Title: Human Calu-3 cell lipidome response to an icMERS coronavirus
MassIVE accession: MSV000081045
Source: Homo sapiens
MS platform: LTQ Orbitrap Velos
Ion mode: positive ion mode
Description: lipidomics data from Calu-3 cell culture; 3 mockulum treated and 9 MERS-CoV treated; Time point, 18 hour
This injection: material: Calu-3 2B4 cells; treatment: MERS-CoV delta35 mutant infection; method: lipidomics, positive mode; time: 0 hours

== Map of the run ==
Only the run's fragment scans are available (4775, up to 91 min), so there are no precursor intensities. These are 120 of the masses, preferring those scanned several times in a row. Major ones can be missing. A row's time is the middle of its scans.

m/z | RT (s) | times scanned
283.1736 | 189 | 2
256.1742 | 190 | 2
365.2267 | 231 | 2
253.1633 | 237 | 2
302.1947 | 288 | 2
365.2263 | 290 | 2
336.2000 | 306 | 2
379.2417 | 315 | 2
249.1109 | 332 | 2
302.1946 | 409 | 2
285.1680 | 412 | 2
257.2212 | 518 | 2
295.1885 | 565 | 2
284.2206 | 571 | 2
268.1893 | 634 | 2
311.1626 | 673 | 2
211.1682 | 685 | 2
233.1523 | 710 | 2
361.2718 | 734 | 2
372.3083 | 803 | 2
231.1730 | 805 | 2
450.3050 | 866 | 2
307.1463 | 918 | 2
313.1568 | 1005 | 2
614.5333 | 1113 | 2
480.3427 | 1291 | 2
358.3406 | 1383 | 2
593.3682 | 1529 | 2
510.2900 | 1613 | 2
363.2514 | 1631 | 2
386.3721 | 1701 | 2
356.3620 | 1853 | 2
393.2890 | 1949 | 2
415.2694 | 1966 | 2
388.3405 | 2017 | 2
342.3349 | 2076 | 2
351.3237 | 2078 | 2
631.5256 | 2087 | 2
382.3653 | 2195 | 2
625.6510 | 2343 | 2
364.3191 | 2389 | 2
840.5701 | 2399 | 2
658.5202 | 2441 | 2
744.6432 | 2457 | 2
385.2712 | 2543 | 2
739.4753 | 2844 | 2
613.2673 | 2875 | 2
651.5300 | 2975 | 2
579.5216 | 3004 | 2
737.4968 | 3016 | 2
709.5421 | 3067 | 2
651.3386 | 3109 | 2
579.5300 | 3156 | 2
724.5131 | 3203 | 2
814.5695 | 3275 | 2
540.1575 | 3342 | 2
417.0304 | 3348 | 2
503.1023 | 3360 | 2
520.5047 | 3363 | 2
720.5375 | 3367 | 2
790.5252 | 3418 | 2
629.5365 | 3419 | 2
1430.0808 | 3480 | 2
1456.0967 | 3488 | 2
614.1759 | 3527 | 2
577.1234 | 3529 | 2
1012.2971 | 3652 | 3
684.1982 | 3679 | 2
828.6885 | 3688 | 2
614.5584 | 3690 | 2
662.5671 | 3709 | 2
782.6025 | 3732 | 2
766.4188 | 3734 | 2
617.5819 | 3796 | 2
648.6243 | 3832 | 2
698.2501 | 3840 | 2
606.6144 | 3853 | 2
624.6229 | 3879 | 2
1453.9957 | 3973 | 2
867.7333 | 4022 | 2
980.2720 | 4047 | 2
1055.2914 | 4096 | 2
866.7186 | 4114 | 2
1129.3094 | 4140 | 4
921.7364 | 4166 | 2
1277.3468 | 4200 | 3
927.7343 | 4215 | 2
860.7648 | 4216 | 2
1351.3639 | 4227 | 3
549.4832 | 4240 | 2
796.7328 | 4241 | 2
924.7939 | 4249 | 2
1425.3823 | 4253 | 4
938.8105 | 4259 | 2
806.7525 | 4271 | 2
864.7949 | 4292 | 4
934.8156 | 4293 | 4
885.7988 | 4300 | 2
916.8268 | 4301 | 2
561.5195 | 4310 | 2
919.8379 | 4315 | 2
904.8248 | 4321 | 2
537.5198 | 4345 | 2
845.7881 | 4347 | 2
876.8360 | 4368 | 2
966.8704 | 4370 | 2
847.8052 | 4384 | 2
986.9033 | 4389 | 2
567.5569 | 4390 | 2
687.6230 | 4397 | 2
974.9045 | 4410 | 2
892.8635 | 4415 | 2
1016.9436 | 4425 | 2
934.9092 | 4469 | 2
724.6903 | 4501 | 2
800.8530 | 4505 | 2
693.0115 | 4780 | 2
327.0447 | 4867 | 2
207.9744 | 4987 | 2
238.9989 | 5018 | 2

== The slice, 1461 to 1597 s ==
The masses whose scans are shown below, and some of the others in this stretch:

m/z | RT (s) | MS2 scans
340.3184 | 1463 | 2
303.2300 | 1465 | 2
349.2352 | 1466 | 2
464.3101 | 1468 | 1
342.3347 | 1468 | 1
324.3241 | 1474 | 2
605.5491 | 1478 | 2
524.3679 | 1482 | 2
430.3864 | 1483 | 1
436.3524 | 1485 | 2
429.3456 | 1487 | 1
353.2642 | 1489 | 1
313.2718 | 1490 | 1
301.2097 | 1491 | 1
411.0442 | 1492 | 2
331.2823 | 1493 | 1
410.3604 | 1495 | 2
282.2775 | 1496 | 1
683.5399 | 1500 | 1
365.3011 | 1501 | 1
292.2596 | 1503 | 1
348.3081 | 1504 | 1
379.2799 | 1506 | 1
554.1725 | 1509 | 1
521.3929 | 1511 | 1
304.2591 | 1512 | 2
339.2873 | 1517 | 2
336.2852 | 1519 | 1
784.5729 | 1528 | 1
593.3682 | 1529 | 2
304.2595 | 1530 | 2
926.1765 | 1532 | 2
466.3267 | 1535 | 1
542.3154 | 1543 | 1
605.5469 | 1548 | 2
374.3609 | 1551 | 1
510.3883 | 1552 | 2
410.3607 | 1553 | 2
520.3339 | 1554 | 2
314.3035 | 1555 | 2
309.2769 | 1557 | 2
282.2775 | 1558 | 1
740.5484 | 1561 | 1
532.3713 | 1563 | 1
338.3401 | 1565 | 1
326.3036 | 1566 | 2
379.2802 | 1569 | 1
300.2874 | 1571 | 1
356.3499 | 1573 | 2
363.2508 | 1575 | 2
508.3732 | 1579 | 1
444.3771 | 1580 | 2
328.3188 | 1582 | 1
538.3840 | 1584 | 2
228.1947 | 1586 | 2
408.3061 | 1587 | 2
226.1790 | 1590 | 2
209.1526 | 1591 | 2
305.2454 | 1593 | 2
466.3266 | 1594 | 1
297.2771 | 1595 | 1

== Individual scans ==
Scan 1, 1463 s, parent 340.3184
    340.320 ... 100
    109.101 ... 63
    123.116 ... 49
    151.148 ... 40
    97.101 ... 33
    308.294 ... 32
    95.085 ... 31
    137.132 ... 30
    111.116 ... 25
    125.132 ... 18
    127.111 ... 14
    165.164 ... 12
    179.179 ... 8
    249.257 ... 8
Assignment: C21H42NO2+; most likely C21H41NO2 as [M+H]+. No structure assigned.
Annotated peaks: 95.085 = C7H11+; 97.101 = C7H13+; 109.101 = C8H13+; 111.116 = C8H15+; 123.116 = C9H15+; 125.132 = C9H17+; 127.111 = C8H15O+; 137.132 = C10H17+; 151.148 = C11H19+; 165.164 = C12H21+; 179.179 = C13H23+; 249.257 = C18H33+ (C3H9NO2 lost); 308.294 = C20H38NO+ (CH4O lost); 340.320 = C21H42NO2+ precursor

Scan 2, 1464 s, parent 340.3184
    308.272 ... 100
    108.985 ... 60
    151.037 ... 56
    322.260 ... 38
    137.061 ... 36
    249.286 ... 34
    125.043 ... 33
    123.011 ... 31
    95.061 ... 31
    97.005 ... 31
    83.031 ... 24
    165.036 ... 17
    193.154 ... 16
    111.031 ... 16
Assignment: Best ion formula, uncertain: C21H42NO2+. Some main peaks are unassigned, so the spectrum may be mixed.

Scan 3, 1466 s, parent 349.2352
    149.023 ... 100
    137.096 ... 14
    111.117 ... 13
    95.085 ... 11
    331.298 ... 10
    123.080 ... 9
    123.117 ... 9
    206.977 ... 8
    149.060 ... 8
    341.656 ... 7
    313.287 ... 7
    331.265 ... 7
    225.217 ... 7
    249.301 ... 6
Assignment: The ion is C21H33O4+.
Annotated peaks: 95.085 = C7H11+; 111.117 = C8H15+; 123.080 = C8H11O+; 123.117 = C9H15+; 137.096 = C9H13O+; 149.023 = C8H5O3+; 149.060 = C9H9O2+

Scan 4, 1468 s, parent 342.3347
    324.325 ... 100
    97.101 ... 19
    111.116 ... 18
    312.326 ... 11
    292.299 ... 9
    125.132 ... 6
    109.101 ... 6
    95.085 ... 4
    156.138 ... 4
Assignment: C21H44NO2+; most likely C21H43NO2 as [M+H]+. No structure assigned.
Annotated peaks: 95.085 = C7H11+; 97.101 = C7H13+; 109.101 = C8H13+; 111.116 = C8H15+; 125.132 = C9H17+; 156.138 = C9H18NO+; 292.299 = C20H38N+; 312.326 = C20H42NO+ (CH2O lost); 324.325 = C21H42NO+ (H2O lost)

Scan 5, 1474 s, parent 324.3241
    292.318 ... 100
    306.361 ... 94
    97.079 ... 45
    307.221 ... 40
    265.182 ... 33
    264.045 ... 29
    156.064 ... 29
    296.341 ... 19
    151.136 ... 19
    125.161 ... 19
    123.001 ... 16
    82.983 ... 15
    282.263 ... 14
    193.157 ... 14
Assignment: Best ion formula, uncertain: C21H42NO+. This scan alone may not settle the call. Some main peaks are unassigned, so the spectrum may be mixed.

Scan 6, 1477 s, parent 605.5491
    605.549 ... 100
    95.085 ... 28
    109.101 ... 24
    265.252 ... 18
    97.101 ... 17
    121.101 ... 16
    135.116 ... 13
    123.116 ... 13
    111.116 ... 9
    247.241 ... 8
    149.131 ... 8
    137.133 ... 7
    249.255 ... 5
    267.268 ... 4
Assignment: C39H73O4+; most likely C39H74O5 as [M+H-H2O]+. No structure assigned. Class: Glycerolipids.
Annotated peaks: 95.085 = C7H11+; 97.101 = C7H13+; 109.101 = C8H13+; 111.116 = C8H15+; 121.101 = C9H13+; 123.116 = C9H15+; 135.116 = C10H15+; 137.133 = C10H17+; 149.131 = C11H17+; 247.241 = C18H31+; 265.252 = C18H33O+; 267.268 = C18H35O+; 605.549 = C39H73O4+ precursor

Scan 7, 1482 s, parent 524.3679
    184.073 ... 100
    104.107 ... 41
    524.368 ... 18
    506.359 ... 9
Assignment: Level 3: LPC 18:0 | C26H54NO7P | [M+H]+. The spectrum gives chain length, not branching or attachment site.
Annotated peaks: 104.107 = C5H14NO+; 184.073 = C5H15NO4P+; 506.359 = C26H53NO6P+ (H2O lost); 524.368 = C26H55NO7P+ precursor

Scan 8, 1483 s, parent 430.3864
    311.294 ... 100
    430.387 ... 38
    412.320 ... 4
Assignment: The ion is C25H52NO4+.
Chance of each structure for C25H52NO4 [M]+: bis(2-hydroxyethyl)-methyl-(2-octadecanoyloxyethyl)azanium, CCCCCCCCCCCCCCCCCC(=O)OCC[N+](C)(CCO)CCO: 0.19; other: 0.81
Annotated peaks: 311.294 = C20H39O2+; 430.387 = C25H52NO4+ precursor

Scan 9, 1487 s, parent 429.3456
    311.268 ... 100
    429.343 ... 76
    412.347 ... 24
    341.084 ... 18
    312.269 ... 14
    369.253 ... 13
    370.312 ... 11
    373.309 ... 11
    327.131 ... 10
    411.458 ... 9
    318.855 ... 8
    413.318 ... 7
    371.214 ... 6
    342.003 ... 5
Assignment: Candidate ion formulas, none certain: C27H45N2O2+, score 0.16.

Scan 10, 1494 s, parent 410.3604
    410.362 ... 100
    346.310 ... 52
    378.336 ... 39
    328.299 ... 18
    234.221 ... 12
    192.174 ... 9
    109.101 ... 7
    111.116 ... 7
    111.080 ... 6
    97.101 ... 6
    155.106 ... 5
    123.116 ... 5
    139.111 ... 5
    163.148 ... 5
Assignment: C25H48NO3+; most likely C25H47NO3 as [M+H]+. No structure assigned.
Annotated peaks: 97.101 = C7H13+; 109.101 = C8H13+; 111.080 = C7H11O+; 111.116 = C8H15+; 123.116 = C9H15+; 139.111 = C9H15O+; 155.106 = C9H15O2+; 163.148 = C12H19+; 192.174 = C13H22N+; 234.221 = C16H28N+; 328.299 = C23H38N+; 346.310 = C23H40NO+; 378.336 = C24H44NO2+ (CH4O lost); 410.362 = C25H48NO3+ precursor

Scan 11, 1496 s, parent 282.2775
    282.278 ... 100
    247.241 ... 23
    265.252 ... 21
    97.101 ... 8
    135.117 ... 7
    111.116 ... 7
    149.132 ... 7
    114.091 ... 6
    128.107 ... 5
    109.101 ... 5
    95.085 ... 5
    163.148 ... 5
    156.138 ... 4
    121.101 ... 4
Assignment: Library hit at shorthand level: FA 18:1 amide | C18H35NO | [M+H]+. (fatty acid amide).
Annotated peaks: 95.085 = C7H11+; 97.101 = C7H13+; 109.101 = C8H13+; 111.116 = C8H15+; 114.091 = C6H12NO+; 121.101 = C9H13+; 128.107 = C7H14NO+; 135.117 = C10H15+; 149.132 = C11H17+; 156.138 = C9H18NO+; 247.241 = C18H31+ (H2O + NH3 lost); 265.252 = C18H33O+ (NH3 lost); 282.278 = C18H36NO+ precursor

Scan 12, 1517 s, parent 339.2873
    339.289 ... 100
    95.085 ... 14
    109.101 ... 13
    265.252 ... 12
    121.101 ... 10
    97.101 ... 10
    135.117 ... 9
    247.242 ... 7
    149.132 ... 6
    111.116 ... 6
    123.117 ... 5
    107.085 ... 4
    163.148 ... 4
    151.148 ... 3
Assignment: The ion is C21H39O3+.
Annotated peaks: 95.085 = C7H11+; 97.101 = C7H13+; 107.085 = C8H11+; 109.101 = C8H13+; 111.116 = C8H15+; 121.101 = C9H13+; 123.117 = C9H15+; 135.117 = C10H15+; 149.132 = C11H17+; 151.148 = C11H19+; 163.148 = C12H19+; 247.242 = C18H31+ (C3H8O3 lost); 265.252 = C18H33O+ (C3H6O2 lost); 339.289 = C21H39O3+ precursor

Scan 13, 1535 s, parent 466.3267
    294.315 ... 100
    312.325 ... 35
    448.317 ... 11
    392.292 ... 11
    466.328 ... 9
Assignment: C23H49NO6P+; most likely C23H48NO6P as [M+H]+. No structure assigned. Class: Glycerophospholipids.
Annotated peaks: 294.315 = C20H40N+; 312.325 = C20H42NO+; 392.292 = C20H43NO4P+ (C3H6O2 lost); 448.317 = C23H47NO5P+ (H2O lost); 466.328 = C23H49NO6P+ precursor

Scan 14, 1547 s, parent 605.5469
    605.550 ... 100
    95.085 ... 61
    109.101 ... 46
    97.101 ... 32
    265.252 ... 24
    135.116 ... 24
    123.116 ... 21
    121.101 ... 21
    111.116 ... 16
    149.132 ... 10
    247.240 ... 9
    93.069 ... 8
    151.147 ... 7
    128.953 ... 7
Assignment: C39H73O4+; most likely C39H74O5 as [M+H-H2O]+. No structure assigned. Class: Glycerolipids.
Annotated peaks: 93.069 = C7H9+; 95.085 = C7H11+; 97.101 = C7H13+; 109.101 = C8H13+; 111.116 = C8H15+; 121.101 = C9H13+; 123.116 = C9H15+; 135.116 = C10H15+; 149.132 = C11H17+; 151.147 = C11H19+; 265.252 = C18H33O+; 605.550 = C39H73O4+ precursor

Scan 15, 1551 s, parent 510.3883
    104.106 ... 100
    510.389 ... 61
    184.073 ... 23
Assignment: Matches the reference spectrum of LPC O-18:0: C26H56NO6P, ion [M+H]+.
Annotated peaks: 104.106 = C5H14NO+; 184.073 = C5H15NO4P+; 510.389 = C26H57NO6P+ precursor

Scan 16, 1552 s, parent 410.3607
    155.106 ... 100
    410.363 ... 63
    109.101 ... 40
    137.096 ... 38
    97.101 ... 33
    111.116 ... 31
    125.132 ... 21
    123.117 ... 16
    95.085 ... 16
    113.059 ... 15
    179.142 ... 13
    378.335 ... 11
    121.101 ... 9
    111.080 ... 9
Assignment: Best ion formula, uncertain: C25H48NO3+.
Annotated peaks: 95.085 = C7H11+; 97.101 = C7H13+; 109.101 = C8H13+; 111.080 = C7H11O+; 111.116 = C8H15+; 113.059 = C6H9O2+; 121.101 = C9H13+; 123.117 = C9H15+; 125.132 = C9H17+; 137.096 = C9H13O+; 155.106 = C9H15O2+; 179.142 = C12H19O+; 378.335 = C24H44NO2+ (CH4O lost); 410.363 = C25H48NO3+ precursor

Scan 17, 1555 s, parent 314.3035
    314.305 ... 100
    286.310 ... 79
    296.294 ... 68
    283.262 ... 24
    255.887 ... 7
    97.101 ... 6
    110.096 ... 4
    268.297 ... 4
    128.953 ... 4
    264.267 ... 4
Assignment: C19H40NO2+; most likely C19H39NO2 as [M+H]+. No structure assigned.
Annotated peaks: 97.101 = C7H13+; 110.096 = C7H12N+; 264.267 = C18H34N+; 283.262 = C18H35O2+ (CH5N lost); 286.310 = C18H40NO+ (CO lost); 296.294 = C19H38NO+ (H2O lost); 314.305 = C19H40NO2+ precursor

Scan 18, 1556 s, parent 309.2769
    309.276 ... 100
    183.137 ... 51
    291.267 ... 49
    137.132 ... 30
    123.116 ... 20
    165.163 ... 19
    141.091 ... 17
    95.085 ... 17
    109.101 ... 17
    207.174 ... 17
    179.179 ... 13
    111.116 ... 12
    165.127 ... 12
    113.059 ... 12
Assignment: The ion is C20H37O2+.
Annotated peaks: 95.085 = C7H11+; 109.101 = C8H13+; 111.116 = C8H15+; 113.059 = C6H9O2+; 123.116 = C9H15+; 137.132 = C10H17+; 141.091 = C8H13O2+; 165.127 = C11H17O+; 165.163 = C12H21+; 179.179 = C13H23+; 183.137 = C11H19O2+; 207.174 = C14H23O+; 291.267 = C20H35O+ (H2O lost); 309.276 = C20H37O2+ precursor

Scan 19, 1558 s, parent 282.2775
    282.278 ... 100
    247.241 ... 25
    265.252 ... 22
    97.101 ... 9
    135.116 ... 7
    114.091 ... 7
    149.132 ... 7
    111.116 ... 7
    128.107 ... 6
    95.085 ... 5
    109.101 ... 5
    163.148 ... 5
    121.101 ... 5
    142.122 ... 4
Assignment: The ion is C18H36NO+. Class: Fatty Acyls.
Annotated peaks: 95.085 = C7H11+; 97.101 = C7H13+; 109.101 = C8H13+; 111.116 = C8H15+; 114.091 = C6H12NO+; 121.101 = C9H13+; 128.107 = C7H14NO+; 135.116 = C10H15+; 142.122 = C8H16NO+; 149.132 = C11H17+; 247.241 = C18H31+ (H2O + NH3 lost); 265.252 = C18H33O+ (NH3 lost); 282.278 = C18H36NO+ precursor

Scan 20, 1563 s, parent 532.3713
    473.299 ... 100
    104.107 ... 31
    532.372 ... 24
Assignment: Likely the lipid PC O-18:0 (C26H56NO6P, [M+Na]+).
Annotated peaks: 104.107 = C5H14NO+; 473.299 = C23H47NaO6P+ (C3H9N lost); 532.372 = C26H56NNaO6P+ precursor

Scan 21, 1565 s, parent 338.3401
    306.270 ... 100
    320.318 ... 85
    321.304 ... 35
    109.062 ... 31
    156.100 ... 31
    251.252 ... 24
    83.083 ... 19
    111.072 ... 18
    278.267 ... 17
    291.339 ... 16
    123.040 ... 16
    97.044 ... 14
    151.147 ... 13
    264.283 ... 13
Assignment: By mass alone: 151.147 C11H19+.

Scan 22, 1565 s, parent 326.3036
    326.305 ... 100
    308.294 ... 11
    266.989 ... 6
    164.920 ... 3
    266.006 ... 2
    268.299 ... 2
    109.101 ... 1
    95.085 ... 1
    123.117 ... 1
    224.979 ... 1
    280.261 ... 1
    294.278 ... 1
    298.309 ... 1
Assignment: The ion is C20H40NO2+.
Annotated peaks: 95.085 = C7H11+; 109.101 = C8H13+; 123.117 = C9H15+; 268.299 = C18H38N+ (C2H2O2 lost); 280.261 = C18H34NO+ (C2H6O lost); 294.278 = C19H36NO+ (CH4O lost); 298.309 = C19H40NO+ (CO lost); 308.294 = C20H38NO+ (H2O lost); 326.305 = C20H40NO2+ precursor

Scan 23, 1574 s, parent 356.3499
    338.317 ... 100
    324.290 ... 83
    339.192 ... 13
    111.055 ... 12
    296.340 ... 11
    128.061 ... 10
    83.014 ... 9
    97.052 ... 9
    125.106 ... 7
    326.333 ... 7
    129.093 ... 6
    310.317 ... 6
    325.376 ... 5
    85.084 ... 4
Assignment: Best ion formula, uncertain: C22H46NO2+.

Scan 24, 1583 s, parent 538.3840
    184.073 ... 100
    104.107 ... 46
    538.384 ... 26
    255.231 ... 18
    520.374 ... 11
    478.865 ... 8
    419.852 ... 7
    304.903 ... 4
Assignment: lysophosphatidylcholine; LPC 19:0; C27H56NO7P; [M+H]+. The spectrum gives chain length, not branching or attachment site.
Annotated peaks: 104.107 = C5H14NO+; 184.073 = C5H15NO4P+; 255.231 = C16H31O2+; 520.374 = C27H55NO6P+ (H2O lost); 538.384 = C27H57NO7P+ precursor

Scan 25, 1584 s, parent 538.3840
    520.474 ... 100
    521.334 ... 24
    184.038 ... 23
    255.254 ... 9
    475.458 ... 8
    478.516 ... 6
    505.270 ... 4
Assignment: Best ion formula, uncertain: C27H57NO7P+. Some main peaks are unassigned, so the spectrum may be mixed.

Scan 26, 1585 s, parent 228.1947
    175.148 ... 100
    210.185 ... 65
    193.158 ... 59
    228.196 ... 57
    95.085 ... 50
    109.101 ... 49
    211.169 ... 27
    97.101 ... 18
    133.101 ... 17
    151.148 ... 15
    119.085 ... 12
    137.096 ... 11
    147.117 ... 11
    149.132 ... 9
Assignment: The ion is C13H26NO2+.
Annotated peaks: 95.085 = C7H11+; 97.101 = C7H13+; 109.101 = C8H13+; 119.085 = C9H11+; 133.101 = C10H13+; 147.117 = C11H15+; 149.132 = C11H17+; 151.148 = C11H19+ (C2H7NO2 lost); 175.148 = C13H19+ (2 H2O + NH3 lost); 193.158 = C13H21O+ (H2O + NH3 lost); 210.185 = C13H24NO+ (H2O lost); 211.169 = C13H23O2+ (NH3 lost); 228.196 = C13H26NO2+ precursor

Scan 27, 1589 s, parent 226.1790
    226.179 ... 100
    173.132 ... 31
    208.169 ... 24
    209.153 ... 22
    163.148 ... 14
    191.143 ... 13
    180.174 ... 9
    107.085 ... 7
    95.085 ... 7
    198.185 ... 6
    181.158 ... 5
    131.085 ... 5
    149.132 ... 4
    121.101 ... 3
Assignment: The ion is C13H24NO2+.
Annotated peaks: 95.085 = C7H11+; 107.085 = C8H11+; 121.101 = C9H13+; 131.085 = C10H11+; 149.132 = C11H17+ (C2H7NO2 lost); 163.148 = C12H19+ (CH5NO2 lost); 173.132 = C13H17+ (2 H2O + NH3 lost); 180.174 = C12H22N+ (CH2O2 lost); 181.158 = C12H21O+ (CH3NO lost); 191.143 = C13H19O+ (H2O + NH3 lost); 198.185 = C12H24NO+ (CO lost); 208.169 = C13H22NO+ (H2O lost); 209.153 = C13H21O2+ (NH3 lost); 226.179 = C13H24NO2+ precursor

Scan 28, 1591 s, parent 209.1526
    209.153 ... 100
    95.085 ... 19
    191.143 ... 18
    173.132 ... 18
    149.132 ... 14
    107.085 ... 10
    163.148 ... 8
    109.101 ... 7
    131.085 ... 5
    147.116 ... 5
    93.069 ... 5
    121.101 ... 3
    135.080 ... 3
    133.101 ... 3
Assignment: The ion is C13H21O2+.
Annotated peaks: 93.069 = C7H9+; 95.085 = C7H11+; 107.085 = C8H11+; 109.101 = C8H13+; 121.101 = C9H13+ (C4H8O2 lost); 131.085 = C10H11+; 133.101 = C10H13+ (C3H8O2 lost); 135.080 = C9H11O+ (C4H10O lost); 147.116 = C11H15+ (C2H6O2 lost); 149.132 = C11H17+ (C2H4O2 lost); 163.148 = C12H19+ (CH2O2 lost); 173.132 = C13H17+ (2 H2O lost); 191.143 = C13H19O+ (H2O lost); 209.153 = C13H21O2+ precursor

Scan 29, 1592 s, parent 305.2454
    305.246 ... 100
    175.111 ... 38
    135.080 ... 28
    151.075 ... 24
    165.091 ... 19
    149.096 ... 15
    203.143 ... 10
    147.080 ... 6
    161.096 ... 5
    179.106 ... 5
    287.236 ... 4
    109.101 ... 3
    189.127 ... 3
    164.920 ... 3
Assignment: The ion is C20H33O2+.
Annotated peaks: 109.101 = C8H13+; 135.080 = C9H11O+; 147.080 = C10H11O+; 149.096 = C10H13O+; 151.075 = C9H11O2+; 161.096 = C11H13O+; 165.091 = C10H13O2+; 175.111 = C12H15O+; 179.106 = C11H15O2+; 189.127 = C13H17O+; 203.143 = C14H19O+; 287.236 = C20H31O+ (H2O lost); 305.246 = C20H33O2+ precursor

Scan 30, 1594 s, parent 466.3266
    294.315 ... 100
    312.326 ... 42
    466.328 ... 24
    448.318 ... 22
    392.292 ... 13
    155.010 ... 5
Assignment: C23H49NO6P+; most likely C23H48NO6P as [M+H]+. No structure assigned. Class: Glycerophospholipids.
Annotated peaks: 155.010 = C3H8O5P+; 294.315 = C20H40N+; 312.326 = C20H42NO+; 392.292 = C20H43NO4P+ (C3H6O2 lost); 448.318 = C23H47NO5P+ (H2O lost); 466.328 = C23H49NO6P+ precursor

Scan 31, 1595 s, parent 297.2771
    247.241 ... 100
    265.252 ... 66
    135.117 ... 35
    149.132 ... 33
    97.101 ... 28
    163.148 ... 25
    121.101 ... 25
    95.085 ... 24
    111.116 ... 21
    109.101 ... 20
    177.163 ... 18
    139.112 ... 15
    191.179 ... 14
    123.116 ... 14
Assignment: C19H37O2+; most likely C19H36O2 as [M+H]+. No structure assigned. Class: Fatty Acyls.
Annotated peaks: 95.085 = C7H11+; 97.101 = C7H13+; 109.101 = C8H13+; 111.116 = C8H15+; 121.101 = C9H13+; 123.116 = C9H15+; 135.117 = C10H15+; 139.112 = C9H15O+; 149.132 = C11H17+; 163.148 = C12H19+; 247.241 = C18H31+; 265.252 = C18H33O+ (CH4O lost)

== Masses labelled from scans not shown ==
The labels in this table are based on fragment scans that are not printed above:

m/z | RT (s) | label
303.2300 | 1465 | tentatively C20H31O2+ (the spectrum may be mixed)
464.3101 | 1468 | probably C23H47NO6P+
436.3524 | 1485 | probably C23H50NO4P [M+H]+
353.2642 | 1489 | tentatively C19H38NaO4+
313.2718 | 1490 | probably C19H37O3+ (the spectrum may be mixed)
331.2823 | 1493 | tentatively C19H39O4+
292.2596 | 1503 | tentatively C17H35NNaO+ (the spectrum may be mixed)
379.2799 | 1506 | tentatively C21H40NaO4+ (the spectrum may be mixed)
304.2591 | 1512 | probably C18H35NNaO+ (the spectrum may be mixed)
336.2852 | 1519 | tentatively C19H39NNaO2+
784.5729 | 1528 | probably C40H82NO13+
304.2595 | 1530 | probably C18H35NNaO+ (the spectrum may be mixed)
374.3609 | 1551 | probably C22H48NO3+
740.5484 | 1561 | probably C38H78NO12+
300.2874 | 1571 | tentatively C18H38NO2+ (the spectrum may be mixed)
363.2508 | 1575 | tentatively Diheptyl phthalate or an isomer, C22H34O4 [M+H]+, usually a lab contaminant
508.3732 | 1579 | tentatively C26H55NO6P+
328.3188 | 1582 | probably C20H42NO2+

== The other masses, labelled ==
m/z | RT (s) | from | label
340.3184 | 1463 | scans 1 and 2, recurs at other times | probably C21H41NO2 [M+H]+ (perhaps background, or a peak's tail)
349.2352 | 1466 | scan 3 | C21H33O4+
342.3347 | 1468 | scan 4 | probably C21H43NO2 [M+H]+
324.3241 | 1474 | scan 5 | tentatively C21H42NO+ (the spectrum may be mixed)
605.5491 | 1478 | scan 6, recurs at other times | probably C39H74O5 [M+H-H2O]+ (perhaps background, or a peak's tail)
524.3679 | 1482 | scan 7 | LPC 18:0, C26H54NO7P [M+H]+
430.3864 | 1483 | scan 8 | C25H52NO4+
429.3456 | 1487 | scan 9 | not assigned
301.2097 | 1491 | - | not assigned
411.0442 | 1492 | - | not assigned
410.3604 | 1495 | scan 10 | probably C25H47NO3 [M+H]+
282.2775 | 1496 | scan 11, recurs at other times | putatively FA 18:1 amide, C18H35NO [M+H]+, usually a lab contaminant (perhaps background, or a peak's tail)
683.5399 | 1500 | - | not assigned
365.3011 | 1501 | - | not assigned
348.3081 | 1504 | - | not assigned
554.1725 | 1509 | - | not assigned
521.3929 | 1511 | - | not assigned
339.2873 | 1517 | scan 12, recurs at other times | C21H39O3+ (perhaps background, or a peak's tail)
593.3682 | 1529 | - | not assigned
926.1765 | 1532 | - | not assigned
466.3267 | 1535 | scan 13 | probably C23H48NO6P [M+H]+
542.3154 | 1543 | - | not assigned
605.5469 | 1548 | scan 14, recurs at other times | probably C39H74O5 [M+H-H2O]+ (perhaps background, or a peak's tail)
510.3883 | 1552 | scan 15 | putatively LPC O-18:0, C26H56NO6P [M+H]+
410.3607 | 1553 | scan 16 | tentatively C25H48NO3+
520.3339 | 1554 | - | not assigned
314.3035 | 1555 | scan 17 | probably C19H39NO2 [M+H]+
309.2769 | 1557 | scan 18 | C20H37O2+
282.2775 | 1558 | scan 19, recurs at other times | C18H36NO+ (perhaps background, or a peak's tail)
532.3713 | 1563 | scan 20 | likely PC O-18:0, C26H56NO6P [M+Na]+
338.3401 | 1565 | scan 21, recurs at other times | not assigned (perhaps background, or a peak's tail)
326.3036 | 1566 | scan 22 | C20H40NO2+
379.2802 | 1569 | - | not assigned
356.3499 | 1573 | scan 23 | tentatively C22H46NO2+
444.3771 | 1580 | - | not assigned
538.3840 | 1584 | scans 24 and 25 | LPC 19:0, C27H56NO7P [M+H]+
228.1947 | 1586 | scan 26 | C13H26NO2+
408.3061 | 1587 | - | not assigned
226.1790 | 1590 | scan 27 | C13H24NO2+
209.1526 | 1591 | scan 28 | C13H21O2+
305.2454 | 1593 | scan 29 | C20H33O2+
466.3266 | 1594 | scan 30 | probably C23H48NO6P [M+H]+
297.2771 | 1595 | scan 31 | probably C19H36O2 [M+H]+